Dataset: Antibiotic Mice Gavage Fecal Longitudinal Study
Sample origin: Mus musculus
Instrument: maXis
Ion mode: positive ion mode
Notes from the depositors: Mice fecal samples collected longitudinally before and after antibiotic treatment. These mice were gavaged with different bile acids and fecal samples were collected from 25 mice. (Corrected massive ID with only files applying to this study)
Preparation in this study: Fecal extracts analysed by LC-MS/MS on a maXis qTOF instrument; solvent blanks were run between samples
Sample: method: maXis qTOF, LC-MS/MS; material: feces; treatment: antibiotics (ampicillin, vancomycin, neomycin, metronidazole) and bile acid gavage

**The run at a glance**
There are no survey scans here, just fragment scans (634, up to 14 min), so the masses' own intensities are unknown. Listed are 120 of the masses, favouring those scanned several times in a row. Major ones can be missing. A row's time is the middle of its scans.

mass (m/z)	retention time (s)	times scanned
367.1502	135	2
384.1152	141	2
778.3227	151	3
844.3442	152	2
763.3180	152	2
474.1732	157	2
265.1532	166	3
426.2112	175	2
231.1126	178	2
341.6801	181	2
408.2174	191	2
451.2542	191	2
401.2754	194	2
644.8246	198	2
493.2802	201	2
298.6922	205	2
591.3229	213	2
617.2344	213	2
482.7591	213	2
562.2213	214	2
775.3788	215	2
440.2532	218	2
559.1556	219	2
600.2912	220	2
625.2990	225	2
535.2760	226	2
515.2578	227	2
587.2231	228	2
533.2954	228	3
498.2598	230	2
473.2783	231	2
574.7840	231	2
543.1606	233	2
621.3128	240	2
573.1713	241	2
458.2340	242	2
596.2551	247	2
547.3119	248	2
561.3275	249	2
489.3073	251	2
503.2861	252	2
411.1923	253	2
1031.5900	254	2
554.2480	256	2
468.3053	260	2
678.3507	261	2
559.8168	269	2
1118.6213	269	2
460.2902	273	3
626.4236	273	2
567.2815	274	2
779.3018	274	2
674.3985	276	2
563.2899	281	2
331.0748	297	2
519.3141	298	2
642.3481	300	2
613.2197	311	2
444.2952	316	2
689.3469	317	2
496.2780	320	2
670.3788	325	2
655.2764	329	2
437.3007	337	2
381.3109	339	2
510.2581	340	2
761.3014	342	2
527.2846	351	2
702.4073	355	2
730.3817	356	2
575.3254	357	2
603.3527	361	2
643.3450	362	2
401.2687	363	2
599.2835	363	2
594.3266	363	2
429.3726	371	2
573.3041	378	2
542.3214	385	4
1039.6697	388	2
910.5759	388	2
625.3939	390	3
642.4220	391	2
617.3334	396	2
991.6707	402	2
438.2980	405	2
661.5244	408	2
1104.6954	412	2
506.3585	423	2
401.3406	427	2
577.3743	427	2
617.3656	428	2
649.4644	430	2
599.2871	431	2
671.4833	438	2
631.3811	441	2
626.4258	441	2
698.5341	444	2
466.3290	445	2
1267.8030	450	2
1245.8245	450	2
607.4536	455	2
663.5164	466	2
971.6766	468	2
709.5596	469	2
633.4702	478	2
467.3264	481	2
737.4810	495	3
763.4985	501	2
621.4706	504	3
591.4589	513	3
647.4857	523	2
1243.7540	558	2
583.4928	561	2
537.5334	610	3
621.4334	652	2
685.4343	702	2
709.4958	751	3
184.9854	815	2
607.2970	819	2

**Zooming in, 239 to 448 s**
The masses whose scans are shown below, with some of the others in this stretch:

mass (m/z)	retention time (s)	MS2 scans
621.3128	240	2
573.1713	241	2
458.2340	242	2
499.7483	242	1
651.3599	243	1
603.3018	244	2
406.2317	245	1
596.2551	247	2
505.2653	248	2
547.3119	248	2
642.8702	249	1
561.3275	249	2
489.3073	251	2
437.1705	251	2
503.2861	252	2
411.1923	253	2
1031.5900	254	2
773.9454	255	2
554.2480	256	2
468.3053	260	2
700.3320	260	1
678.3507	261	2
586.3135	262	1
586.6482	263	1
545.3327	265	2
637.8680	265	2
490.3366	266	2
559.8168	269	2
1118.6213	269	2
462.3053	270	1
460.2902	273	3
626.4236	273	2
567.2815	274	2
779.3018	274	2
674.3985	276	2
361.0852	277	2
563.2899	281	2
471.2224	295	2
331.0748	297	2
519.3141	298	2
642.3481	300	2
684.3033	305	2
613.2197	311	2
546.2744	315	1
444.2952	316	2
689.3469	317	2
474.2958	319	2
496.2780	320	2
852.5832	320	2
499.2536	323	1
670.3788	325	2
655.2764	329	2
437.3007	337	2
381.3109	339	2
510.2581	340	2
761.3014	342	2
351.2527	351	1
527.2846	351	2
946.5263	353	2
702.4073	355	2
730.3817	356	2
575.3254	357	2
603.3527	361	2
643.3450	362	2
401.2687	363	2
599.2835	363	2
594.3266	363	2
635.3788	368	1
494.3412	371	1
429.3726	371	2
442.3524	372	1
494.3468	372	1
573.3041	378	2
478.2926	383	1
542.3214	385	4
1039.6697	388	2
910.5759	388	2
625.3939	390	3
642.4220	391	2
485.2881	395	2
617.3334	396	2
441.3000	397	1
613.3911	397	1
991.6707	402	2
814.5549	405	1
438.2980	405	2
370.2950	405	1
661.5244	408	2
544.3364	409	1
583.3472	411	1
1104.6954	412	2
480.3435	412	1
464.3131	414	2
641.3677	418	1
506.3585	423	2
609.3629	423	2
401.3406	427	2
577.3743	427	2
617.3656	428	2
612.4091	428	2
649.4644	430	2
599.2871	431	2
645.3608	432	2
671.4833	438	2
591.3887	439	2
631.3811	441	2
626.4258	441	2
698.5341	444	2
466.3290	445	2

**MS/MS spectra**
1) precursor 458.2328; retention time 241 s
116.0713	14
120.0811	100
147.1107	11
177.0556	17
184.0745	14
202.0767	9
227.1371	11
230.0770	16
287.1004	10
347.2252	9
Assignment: Low-mass fragments fit 120.0811 C8H10N+, 116.0713 C5H10NO2+. Commonly read as 120.0811 (phenylalanine immonium), though other structures fit.

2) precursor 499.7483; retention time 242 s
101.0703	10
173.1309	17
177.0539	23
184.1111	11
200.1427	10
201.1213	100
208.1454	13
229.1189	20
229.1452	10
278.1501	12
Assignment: Low-mass fragments fit 101.0703 C4H9N2O+.

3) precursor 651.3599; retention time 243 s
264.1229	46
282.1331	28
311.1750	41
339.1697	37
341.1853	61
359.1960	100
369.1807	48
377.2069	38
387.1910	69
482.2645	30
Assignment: Ion C32H51N4O10+, likely [M+H]+ of C32H50N4O10; structure open. (p = 0.94). Class: Carboxylic acids and derivatives.
Possible structures for C32H50N4O10 [M+H]+ (probability): 0.18 CC(C)CC(NC(=O)C(Cc1ccccc1)NCC(=O)C(O)C(O)C(O)CO)C(=O)NC(CC(C)C)C(=O)N1CCCC1C(=O)O (in silico); 0.82 other
Fragment ions: 387.1910: C21H27N2O5+; 377.2069: C20H29N2O5+; 369.1807: C21H25N2O4+; 359.1960: C20H27N2O4+; 341.1853: C20H25N2O3+; 339.1697: C20H23N2O3+; 311.1750: C19H23N2O2+; 282.1331: C14H20NO5+; 264.1229: C14H18NO4+

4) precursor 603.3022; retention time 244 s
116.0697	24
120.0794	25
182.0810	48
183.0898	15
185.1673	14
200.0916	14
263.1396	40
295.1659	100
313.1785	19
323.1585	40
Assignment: Tentative composition C30H43N4O9+. (p = 0.69).
Fragment ions: 323.1585: C16H23N2O5+; 313.1785: C20H25O3+; 295.1659: C15H23N2O4+; 263.1396: C14H19N2O3+; 200.0916: C9H14NO4+; 183.0898: C9H13NO3+•; 182.0810: C9H12NO3+; 116.0697: C5H10NO2+

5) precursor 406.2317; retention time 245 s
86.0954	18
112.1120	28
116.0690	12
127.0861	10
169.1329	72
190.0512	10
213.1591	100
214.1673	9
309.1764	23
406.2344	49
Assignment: Low-mass fragments fit 112.1120 C7H14N+, 86.0954 C5H12N+. Commonly read as 86.0954 (leucine or isoleucine immonium), though other structures fit.

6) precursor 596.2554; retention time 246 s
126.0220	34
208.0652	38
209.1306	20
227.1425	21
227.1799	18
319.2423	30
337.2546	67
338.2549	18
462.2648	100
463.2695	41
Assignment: Tentatively 3-Sulfocholyltaurine, CC(CCC(=O)NCCS(=O)(=O)O)C1CCC2C3C(O)CC4CC(OS(=O)(=O)O)CCC4(C)C3CC(O)C12C or a related isomer (C26H45NO10S2, [M+H]+). (p = 0.52). Class: Steroids and steroid derivatives.
Possible structures for C26H45NO10S2 [M+H]+ (probability): 0.40 3-Sulfocholyltaurine, CC(CCC(=O)NCCS(=O)(=O)O)C1CCC2C3C(O)CC4CC(OS(=O)(=O)O)CCC4(C)C3CC(O)C12C; 0.13 CC(CCC(=O)NCCS(=O)(=O)O)C1CCC2C3C(OS(=O)(=O)O)CC4CC(O)CCC4(C)C3CC(O)C12C; 0.06 CC(CCC(=O)NCCS(=O)(=O)O)C1CCC2C3C(OS(=O)(=O)O)C(O)C4CC(O)CCC4(C)C3CCC12C; 0.41 other
Fragment ions: 337.2546: C21H37OS+; 319.2423: C24H31+; 227.1799: C17H23+; 227.1425: C16H19O+; 126.0220: C2H8NO3S+

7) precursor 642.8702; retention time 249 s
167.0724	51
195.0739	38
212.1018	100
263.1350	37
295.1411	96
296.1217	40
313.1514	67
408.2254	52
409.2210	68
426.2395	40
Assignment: No annotation.

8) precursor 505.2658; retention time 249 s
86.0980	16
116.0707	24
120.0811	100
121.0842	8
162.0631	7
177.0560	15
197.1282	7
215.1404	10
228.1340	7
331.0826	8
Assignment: Tentative composition C25H37N4O7+. (p = 0.53).
Fragment ions: 331.0826: C17H15O7+; 228.1340: C10H18N3O3+; 215.1404: C13H17N3+•; 197.1282: C10H17N2O2+; 177.0560: C13H7N+•; 120.0811: C8H10N+; 116.0707: C5H10NO2+

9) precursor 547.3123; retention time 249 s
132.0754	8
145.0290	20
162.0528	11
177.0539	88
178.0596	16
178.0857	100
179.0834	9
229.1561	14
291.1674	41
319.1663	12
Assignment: Ion C28H43N4O7+, likely [M+H]+ of C28H42N4O7; structure open. A better scan would help confirm this. (p = 0.75).
Fragment ions: 319.1663: C17H23N2O4+; 229.1561: C14H19N3+•; 178.0857: C10H12NO2+; 177.0539: C10H9O3+; 145.0290: C9H5O2+

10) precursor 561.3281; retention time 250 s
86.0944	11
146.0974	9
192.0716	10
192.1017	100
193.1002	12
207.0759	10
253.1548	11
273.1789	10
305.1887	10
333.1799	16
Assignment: Ion C29H45N4O7+, likely [M+H]+ of C29H44N4O7; structure open. A better scan would help confirm this. (p = 0.87).
Fragment ions: 333.1799: C18H25N2O4+; 305.1887: C22H25O+; 273.1789: C13H25N2O4+; 253.1548: C13H21N2O3+; 207.0759: C10H11N2O3+; 193.1002: C15H13+; 192.1017: C11H14NO2+

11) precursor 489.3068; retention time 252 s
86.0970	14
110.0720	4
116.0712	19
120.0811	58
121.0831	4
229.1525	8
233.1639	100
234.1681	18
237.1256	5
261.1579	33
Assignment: Ion formula C26H41N4O5+; adduct and structure open. (p = 1.00). Class: Polypeptides.
Fragment ions: 261.1579: C15H21N2O2+; 233.1639: C14H21N2O+; 120.0811: C8H10N+; 116.0712: C5H10NO2+; 86.0970: C5H12N+

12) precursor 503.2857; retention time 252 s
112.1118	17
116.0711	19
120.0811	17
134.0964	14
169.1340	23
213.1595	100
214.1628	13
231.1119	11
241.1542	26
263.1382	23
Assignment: Ion formula C26H39N4O6+; adduct and structure open. (p = 0.96).
Fragment ions: 263.1382: C14H19N2O3+; 241.1542: C12H21N2O3+; 231.1119: C13H15N2O2+; 213.1595: C11H21N2O2+; 169.1340: C9H17N2O+; 134.0964: C9H12N+; 120.0811: C8H10N+; 116.0711: C5H10NO2+; 112.1118: C7H14N+

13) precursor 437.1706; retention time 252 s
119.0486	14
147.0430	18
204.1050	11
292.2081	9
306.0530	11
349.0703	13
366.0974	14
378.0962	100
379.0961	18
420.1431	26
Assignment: Tentative composition C24H25N2O6+. The call may need more than this one scan. (p = 0.51).
Fragment ions: 420.1431: C24H22NO6+; 378.0962: C21H16NO6+; 366.0974: C20H16NO6+; 349.0703: C20H13O6+; 147.0430: C9H7O2+; 119.0486: C8H7O+

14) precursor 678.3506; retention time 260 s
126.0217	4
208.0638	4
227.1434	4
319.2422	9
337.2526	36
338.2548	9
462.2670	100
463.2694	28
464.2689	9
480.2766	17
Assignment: Ion C32H56NO12S+, likely [M+H]+ of C32H55NO12S; structure open. (p = 0.95). Class: Steroids and steroid derivatives.
Possible structures for C32H55NO12S [M+H]+ (probability): 0.43 CC(CCC(=O)NCCS(=O)(=O)O)C1CCC2C3C(O)CC4CC(OC5OC(CO)C(O)C(O)C5O)CCC4(C)C3CC(O)C12C; 0.57 other
Fragment ions: 462.2670: C22H40NO9+; 337.2526: C24H33O+; 319.2422: C24H31+; 227.1434: C16H19O+; 208.0638: C7H14NO4S+; 126.0217: C2H8NO3S+

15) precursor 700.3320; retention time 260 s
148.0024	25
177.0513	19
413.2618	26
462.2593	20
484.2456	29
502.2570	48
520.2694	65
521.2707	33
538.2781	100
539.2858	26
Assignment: Elutes with scan 14, and the two masses fit one molecule, C32H55NO12S, as [M+H]+ there and [M+Na]+ here. Tentatively CC(CCC(=O)NCCS(=O)(=O)O)C1CCC2C3C(O)CC4CC(OC5OC(CO)C(O)C(O)C5O)CCC4(C)C3CC(O)C12C or a related isomer (C32H55NO12S, [M+Na]+). (p = 0.52).
Fragment ions: 520.2694: C26H43NNaO6S+; 177.0513: C8H10NaO3+

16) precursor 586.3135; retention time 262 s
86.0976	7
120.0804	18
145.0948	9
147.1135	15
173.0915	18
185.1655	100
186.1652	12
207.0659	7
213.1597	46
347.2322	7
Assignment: Low-mass fragments fit 173.0915 C7H13N2O3+, 120.0804 C8H10N+. Commonly read as 120.0804 (phenylalanine immonium), though other structures fit.

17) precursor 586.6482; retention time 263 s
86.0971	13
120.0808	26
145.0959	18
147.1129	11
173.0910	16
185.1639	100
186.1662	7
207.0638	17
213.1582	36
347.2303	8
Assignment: Low-mass fragments fit 120.0808 C8H10N+, 86.0971 C5H12N+. Commonly read as 120.0808 (phenylalanine immonium), though other structures fit.

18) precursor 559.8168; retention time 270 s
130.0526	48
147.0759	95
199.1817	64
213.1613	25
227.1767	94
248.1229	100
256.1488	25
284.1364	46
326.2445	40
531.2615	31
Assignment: Low-mass fragments fit 147.0759 C5H11N2O3+.

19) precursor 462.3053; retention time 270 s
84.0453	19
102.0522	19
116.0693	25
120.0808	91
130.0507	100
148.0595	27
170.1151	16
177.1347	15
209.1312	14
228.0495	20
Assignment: Low-mass fragments fit 130.0507 C5H8NO3+, 120.0808 C8H10N+, 84.0453 C4H6NO+. Commonly read as 120.0808 (phenylalanine immonium), 84.0453 (glutamate or glutamine fragment), though other structures fit.

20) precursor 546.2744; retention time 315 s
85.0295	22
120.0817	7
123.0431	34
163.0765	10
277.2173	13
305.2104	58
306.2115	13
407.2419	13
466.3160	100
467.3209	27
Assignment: Ion C26H44NO9S+, likely [M+H]+ of C26H43NO9S; structure open. (p = 0.93).
Possible structures for C26H43NO9S [M+H]+ (probability): 0.22 C[N+](C)(C)CC(CC(=O)[O-])OC(=O)CCCCCCCCCCCCc1cc(O)cc(OS(=O)(=O)O)c1 (in silico); 0.78 other
Fragment ions: 466.3160: C26H44NO6+; 407.2419: C23H35O6+; 305.2104: C19H29O3+; 277.2173: C18H29O2+; 123.0431: C7H7O2+

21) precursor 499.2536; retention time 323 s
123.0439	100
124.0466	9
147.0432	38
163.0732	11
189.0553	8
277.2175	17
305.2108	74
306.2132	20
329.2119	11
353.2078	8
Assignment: Ion C25H39O10+, likely [M+H]+ of C25H38O10; structure open. (p = 0.92).
Fragment ions: 329.2119: C21H29O3+; 305.2108: C19H29O3+; 277.2175: C18H29O2+; 189.0553: C11H9O3+; 147.0432: C9H7O2+; 123.0439: C7H7O2+

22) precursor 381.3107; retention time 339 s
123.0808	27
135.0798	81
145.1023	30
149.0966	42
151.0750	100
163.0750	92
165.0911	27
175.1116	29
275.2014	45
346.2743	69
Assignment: Tentative composition C22H41N2O3+. (p = 0.55).
Fragment ions: 346.2743: C22H36NO2+; 175.1116: C12H15O+; 165.0911: C10H13O2+; 163.0750: C10H11O2+; 151.0750: C9H11O2+; 149.0966: C10H13O+; 135.0798: C9H11O+; 123.0808: C8H11O+

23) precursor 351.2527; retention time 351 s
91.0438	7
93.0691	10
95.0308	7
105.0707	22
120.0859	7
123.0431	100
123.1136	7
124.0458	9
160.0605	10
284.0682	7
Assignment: Tentative composition C21H35O4+. (p = 0.74).
Fragment ions: 123.0431: C7H7O2+; 105.0707: C8H9+; 93.0691: C7H9+

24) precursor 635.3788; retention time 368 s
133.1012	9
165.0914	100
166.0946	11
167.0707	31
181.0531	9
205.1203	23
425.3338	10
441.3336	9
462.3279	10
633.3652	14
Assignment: Low-mass fragments fit 133.1012 C10H13+.

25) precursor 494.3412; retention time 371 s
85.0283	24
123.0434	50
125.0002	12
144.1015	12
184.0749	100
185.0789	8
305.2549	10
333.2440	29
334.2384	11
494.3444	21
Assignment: Low-mass fragments fit 85.0283 C4H5O2+.

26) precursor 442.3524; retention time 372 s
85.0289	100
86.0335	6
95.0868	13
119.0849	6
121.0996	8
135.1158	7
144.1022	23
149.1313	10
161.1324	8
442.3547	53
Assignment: Fragments are those of a acylcarnitine. Mass fits CAR 18:1;O, C25H47NO5, as [M+H]+.
Fragment ions: 442.3547: precursor; 161.1324: C12H17+; 149.1313: C11H17+; 144.1022: C7H14NO2+; 135.1158: C10H15+; 119.0849: C9H11+; 85.0289: C4H5O2+

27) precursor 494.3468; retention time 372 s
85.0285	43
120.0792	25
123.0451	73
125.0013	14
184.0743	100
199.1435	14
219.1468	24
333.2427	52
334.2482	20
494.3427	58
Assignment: Lipid: CAR 21:4;O2 (C28H47NO6, [M+H]+).
Fragment ions: 494.3427: precursor; 333.2427: C21H33O3+; 85.0285: C4H5O2+

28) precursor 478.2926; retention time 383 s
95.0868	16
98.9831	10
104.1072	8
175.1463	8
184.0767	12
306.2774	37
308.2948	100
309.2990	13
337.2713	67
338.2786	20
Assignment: Ion formula C23H45NO7P+; adduct and structure open. (p = 1.00). Class: Glycerophospholipids.
Fragment ions: 337.2713: C21H37O3+; 308.2948: C20H38NO+; 306.2774: C20H36NO+; 104.1072: C5H14NO+; 98.9831: H4O4P+

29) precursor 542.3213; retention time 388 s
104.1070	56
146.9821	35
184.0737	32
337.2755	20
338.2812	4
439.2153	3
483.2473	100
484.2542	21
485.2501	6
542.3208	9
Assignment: Ion formula C26H50NNaO7P+; adduct and structure open. (p = 0.99). Class: Glycerophospholipids.
Fragment ions: 542.3208: precursor; 483.2473: C23H41NaO7P+; 146.9821: C2H5NaO4P+; 104.1070: C5H14NO+

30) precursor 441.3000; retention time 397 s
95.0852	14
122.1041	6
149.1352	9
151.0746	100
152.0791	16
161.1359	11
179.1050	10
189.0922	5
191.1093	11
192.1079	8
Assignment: Ion formula C28H41O4+; adduct and structure open. (p = 0.96).
Possible structures for C28H40O4 [M+H]+ (probability): 0.10 13'-carboxy-gamma-tocotrienol, CC(=CCCC(C)=CCCC1(C)CCc2cc(O)c(C)c(C)c2O1)CCC=C(C)C(=O)O; 0.08 CC(=CCCC(C)=CCCC1(C)CCc2c(C)c(O)cc(C)c2O1)CCC=C(C)C(=O)O; 0.82 other
Fragment ions: 151.0746: C9H11O2+; 95.0852: C7H11+

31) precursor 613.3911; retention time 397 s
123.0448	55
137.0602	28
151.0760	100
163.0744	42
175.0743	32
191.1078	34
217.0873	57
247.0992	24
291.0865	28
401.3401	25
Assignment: Low-mass fragments fit 151.0760 C9H11O2+, 137.0602 C8H9O2+, 123.0448 C7H7O2+.

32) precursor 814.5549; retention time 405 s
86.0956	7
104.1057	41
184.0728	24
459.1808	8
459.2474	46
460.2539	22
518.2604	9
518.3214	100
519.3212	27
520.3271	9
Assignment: Tentative composition C44H81NO10P+. A better scan would help confirm this. (p = 0.80).
Possible structures (probability): 0.04 p-isopgf2-pc, CCCCCCCCCCCCCCCC(=O)OCC(COP(=O)([O-])OCC[N+](C)(C)C)OC(=O)CCCC=CCC1C(O)CC(O)C1C=CC(O)CCCCC as [M+H-H2O]+; 0.03 CCCCCCCCCCCCCCC=COCC(COP(=O)([O-])OCC[N+](C)(C)C)OC(=O)CCCC=CCC1C(O)CC(=O)C1C=CC(O)CCCCC as [M+H]+; 0.93 other
Fragment ions: 519.3212: C29H45NO7+•; 518.3214: C26H49NO7P+; 459.2474: C23H40O7P+; 184.0728: C5H15NO4P+; 86.0956: C5H12N+

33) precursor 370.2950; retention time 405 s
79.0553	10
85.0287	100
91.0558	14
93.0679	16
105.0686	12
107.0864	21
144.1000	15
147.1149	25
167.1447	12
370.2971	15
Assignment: Ion formula C21H40NO4+; adduct and structure open.

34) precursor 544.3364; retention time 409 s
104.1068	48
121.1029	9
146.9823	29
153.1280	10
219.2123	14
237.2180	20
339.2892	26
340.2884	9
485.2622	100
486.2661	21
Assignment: Ion formula C26H52NNaO7P+; adduct and structure open. (p = 1.00). Class: Glycerophospholipids.
Fragment ions: 485.2622: C23H43NaO7P+; 339.2892: C21H39O3+; 237.2180: C14H30NaO+; 153.1280: C10H17O+; 146.9823: C2H5NaO4P+; 104.1068: C5H14NO+

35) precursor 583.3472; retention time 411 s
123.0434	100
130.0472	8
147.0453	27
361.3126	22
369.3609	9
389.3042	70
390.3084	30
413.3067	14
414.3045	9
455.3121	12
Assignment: Ion C31H51O10+, likely [M+H]+ of C31H50O10; structure open. A better scan would help confirm this. (p = 0.87).
Fragment ions: 455.3121: C29H43O4+; 413.3067: C27H41O3+; 389.3042: C25H41O3+; 123.0434: C7H7O2+

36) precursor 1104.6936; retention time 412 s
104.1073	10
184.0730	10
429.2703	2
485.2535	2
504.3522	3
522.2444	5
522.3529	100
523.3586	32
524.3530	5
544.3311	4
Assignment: Tentative composition C56H104N3O14P2+. This ion alone may not settle the call. Much of the strong signal is not assigned to this ion.

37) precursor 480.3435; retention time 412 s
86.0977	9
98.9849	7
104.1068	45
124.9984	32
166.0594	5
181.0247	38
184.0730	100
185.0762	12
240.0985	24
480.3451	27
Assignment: Ion C24H51NO6P+, likely [M+H]+ of C24H50NO6P; structure open. (p = 0.98). Class: Glycerophospholipids.
Fragment ions: 480.3451: precursor; 240.0985: C8H19NO5P+; 184.0730: C5H15NO4P+; 181.0247: C5H10O5P+; 104.1068: C5H14NO+; 98.9849: H4O4P+

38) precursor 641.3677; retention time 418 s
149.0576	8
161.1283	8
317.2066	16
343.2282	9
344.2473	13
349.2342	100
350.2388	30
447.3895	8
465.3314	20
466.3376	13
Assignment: Unknown.

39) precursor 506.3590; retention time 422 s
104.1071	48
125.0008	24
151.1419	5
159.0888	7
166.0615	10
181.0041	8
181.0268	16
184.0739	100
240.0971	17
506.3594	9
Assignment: Lipid LPC O-18:2 (C26H52NO6P, [M+H]+); chains and positions are not fixed. (p = 0.91).
Fragment ions: 506.3594: precursor; 184.0739: C5H15NO4P+; 181.0268: C5H10O5P+; 181.0041: C8H6O3P+; 166.0615: C5H13NO3P+; 104.1071: C5H14NO+

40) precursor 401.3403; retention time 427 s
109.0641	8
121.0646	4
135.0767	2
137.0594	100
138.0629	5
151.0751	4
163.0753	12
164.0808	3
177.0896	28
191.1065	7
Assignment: Ion formula C27H45O2+; adduct and structure open. (p = 0.99). Class: Prenol lipids.
Fragment ions: 191.1065: C12H15O2+; 177.0896: C11H13O2+; 163.0753: C10H11O2+; 137.0594: C8H9O2+; 109.0641: C7H9O+

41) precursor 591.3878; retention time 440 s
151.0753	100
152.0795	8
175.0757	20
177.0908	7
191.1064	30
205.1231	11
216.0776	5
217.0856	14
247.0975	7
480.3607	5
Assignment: Ion formula C34H55O8+; adduct and structure open. (p = 0.95). Class: Prenol lipids.
Fragment ions: 247.0975: C14H15O4+; 217.0856: C13H13O3+; 205.1231: C13H17O2+; 191.1064: C12H15O2+; 177.0908: C11H13O2+; 175.0757: C11H11O2+; 151.0753: C9H11O2+

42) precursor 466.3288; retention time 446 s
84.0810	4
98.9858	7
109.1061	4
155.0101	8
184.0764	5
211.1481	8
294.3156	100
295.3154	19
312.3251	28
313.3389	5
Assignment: Ion C23H49NO6P+, likely [M+H]+ of C23H48NO6P; structure open. (p = 0.95). Class: Glycerophospholipids.
Possible structures for C23H48NO6P [M+H]+ (probability): 0.09 CCCCCCCCC=CCCCCCCCCNCCOP(=O)(O)OCC(O)CO (in silico); 0.91 other
Fragment ions: 312.3251: C20H42NO+; 294.3156: C20H40N+; 211.1481: C16H19+; 155.0101: C3H8O5P+; 84.0810: C5H10N+

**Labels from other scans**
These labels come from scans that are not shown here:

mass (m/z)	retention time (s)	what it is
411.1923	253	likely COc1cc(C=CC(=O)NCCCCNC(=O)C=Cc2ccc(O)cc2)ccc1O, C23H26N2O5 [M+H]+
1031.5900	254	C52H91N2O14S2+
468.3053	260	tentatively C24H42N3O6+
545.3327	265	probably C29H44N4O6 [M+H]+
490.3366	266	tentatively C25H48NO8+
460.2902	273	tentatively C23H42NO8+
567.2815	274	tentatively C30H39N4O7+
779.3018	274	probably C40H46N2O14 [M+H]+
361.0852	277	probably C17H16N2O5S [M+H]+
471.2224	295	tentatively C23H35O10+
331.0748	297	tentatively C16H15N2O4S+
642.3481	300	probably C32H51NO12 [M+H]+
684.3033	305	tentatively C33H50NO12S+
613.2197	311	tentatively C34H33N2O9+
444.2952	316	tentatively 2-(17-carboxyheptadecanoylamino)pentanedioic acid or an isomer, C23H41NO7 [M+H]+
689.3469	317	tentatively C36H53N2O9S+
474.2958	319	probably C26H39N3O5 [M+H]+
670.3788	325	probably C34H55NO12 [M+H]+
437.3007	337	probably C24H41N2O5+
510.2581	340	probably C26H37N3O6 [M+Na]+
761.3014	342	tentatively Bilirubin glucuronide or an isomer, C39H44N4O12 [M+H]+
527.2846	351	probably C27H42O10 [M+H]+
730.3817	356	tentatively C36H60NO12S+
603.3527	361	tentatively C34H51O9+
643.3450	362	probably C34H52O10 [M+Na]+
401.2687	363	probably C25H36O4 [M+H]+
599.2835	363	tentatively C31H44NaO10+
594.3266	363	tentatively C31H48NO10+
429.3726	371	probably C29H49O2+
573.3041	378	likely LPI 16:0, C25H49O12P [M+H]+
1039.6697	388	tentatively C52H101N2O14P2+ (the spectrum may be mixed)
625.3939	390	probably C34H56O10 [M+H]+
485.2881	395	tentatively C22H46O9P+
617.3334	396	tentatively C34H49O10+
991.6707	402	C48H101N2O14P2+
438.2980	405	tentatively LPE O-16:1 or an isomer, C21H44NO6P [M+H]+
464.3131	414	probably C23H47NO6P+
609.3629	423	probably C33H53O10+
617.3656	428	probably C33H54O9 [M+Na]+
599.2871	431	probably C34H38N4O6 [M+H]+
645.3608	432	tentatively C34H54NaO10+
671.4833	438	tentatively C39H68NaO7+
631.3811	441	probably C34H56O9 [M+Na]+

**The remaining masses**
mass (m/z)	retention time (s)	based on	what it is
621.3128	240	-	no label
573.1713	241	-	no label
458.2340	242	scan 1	no label
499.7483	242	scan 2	no label
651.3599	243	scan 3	probably C32H50N4O10 [M+H]+
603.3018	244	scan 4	tentatively C30H43N4O9+
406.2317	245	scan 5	no label
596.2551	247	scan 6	tentatively 3-Sulfocholyltaurine or an isomer, C26H45NO10S2 [M+H]+
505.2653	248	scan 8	tentatively C25H37N4O7+
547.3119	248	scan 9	probably C28H42N4O7 [M+H]+
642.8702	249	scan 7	no label
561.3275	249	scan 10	probably C29H44N4O7 [M+H]+
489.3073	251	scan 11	C26H41N4O5+
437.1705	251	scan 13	tentatively C24H25N2O6+
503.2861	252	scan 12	C26H39N4O6+
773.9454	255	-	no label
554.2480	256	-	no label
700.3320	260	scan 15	tentatively CC(CCC(=O)NCCS(=O)(=O)O)C1CCC2C3C(O)CC4CC(OC5OC(CO)C(O)C(O)C5O)CCC4(C)C3CC(O)C12C or an isomer, C32H55NO12S [M+Na]+
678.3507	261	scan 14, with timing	probably [M+H]+ of the molecule that gives 700.3320 (C32H55NO12S)
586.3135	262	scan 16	no label
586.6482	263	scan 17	no label
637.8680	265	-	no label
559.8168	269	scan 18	no label
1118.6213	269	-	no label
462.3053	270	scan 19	no label
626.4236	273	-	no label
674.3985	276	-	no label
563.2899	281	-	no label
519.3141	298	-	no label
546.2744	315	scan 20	probably C26H43NO9S [M+H]+
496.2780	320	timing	probably [M+Na]+ of the molecule that gives 474.2958 (C26H39N3O5)
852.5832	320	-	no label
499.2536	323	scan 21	probably C25H38O10 [M+H]+
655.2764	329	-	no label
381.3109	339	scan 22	tentatively C22H41N2O3+
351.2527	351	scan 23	tentatively C21H35O4+
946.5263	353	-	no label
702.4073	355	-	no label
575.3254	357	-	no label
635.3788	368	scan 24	no label
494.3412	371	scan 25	no label
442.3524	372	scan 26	CAR 18:1;O, C25H47NO5 [M+H]+
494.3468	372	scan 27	CAR 21:4;O2, C28H47NO6 [M+H]+
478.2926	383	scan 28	C23H45NO7P+
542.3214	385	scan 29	C26H50NNaO7P+
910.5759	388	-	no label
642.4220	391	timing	probably [M+NH4]+ of the molecule that gives 625.3939 (C34H56O10)
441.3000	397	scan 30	C28H41O4+
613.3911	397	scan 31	no label
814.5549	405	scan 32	tentatively C44H81NO10P+
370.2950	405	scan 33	probably C21H40NO4+
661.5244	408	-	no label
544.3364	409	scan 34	C26H52NNaO7P+
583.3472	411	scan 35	probably C31H50O10 [M+H]+
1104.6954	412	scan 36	tentatively C56H104N3O14P2+ (the spectrum may be mixed)
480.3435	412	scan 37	probably C24H50NO6P [M+H]+
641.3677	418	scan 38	no label
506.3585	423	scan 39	LPC O-18:2, C26H52NO6P [M+H]+
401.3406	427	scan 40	C27H45O2+
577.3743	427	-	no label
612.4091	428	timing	probably [M+NH4]+ of the molecule that gives 617.3656 (C33H54O9)
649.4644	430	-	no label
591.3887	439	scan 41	C34H55O8+
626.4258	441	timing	probably [M+NH4]+ of the molecule that gives 631.3811 (C34H56O9)
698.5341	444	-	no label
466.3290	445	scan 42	probably C23H48NO6P [M+H]+

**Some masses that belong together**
- At 260 s, 2 masses probably come from one molecule, tentatively CC(CCC(=O)NCCS(=O)(=O)O)C1CCC2C3C(O)CC4CC(OC5OC(CO)C(O)C(O)C5O)CCC4(C)C3CC(O)C12C or an isomer (C32H55NO12S): 700.3320 [M+Na]+ and 678.3507 [M+H]+.
- At 319 s, 2 masses probably come from one molecule, C26H39N3O5: 474.2958 [M+H]+ and 496.2780 [M+Na]+.
- At 390 s, 2 masses probably come from one molecule, C34H56O10: 625.3939 [M+H]+ and 642.4220 [M+NH4]+.
- At 428 s, 2 masses probably come from one molecule, C33H54O9: 617.3656 [M+Na]+ and 612.4091 [M+NH4]+.
- At 441 s, 2 masses probably come from one molecule, C34H56O9: 631.3811 [M+Na]+ and 626.4258 [M+NH4]+.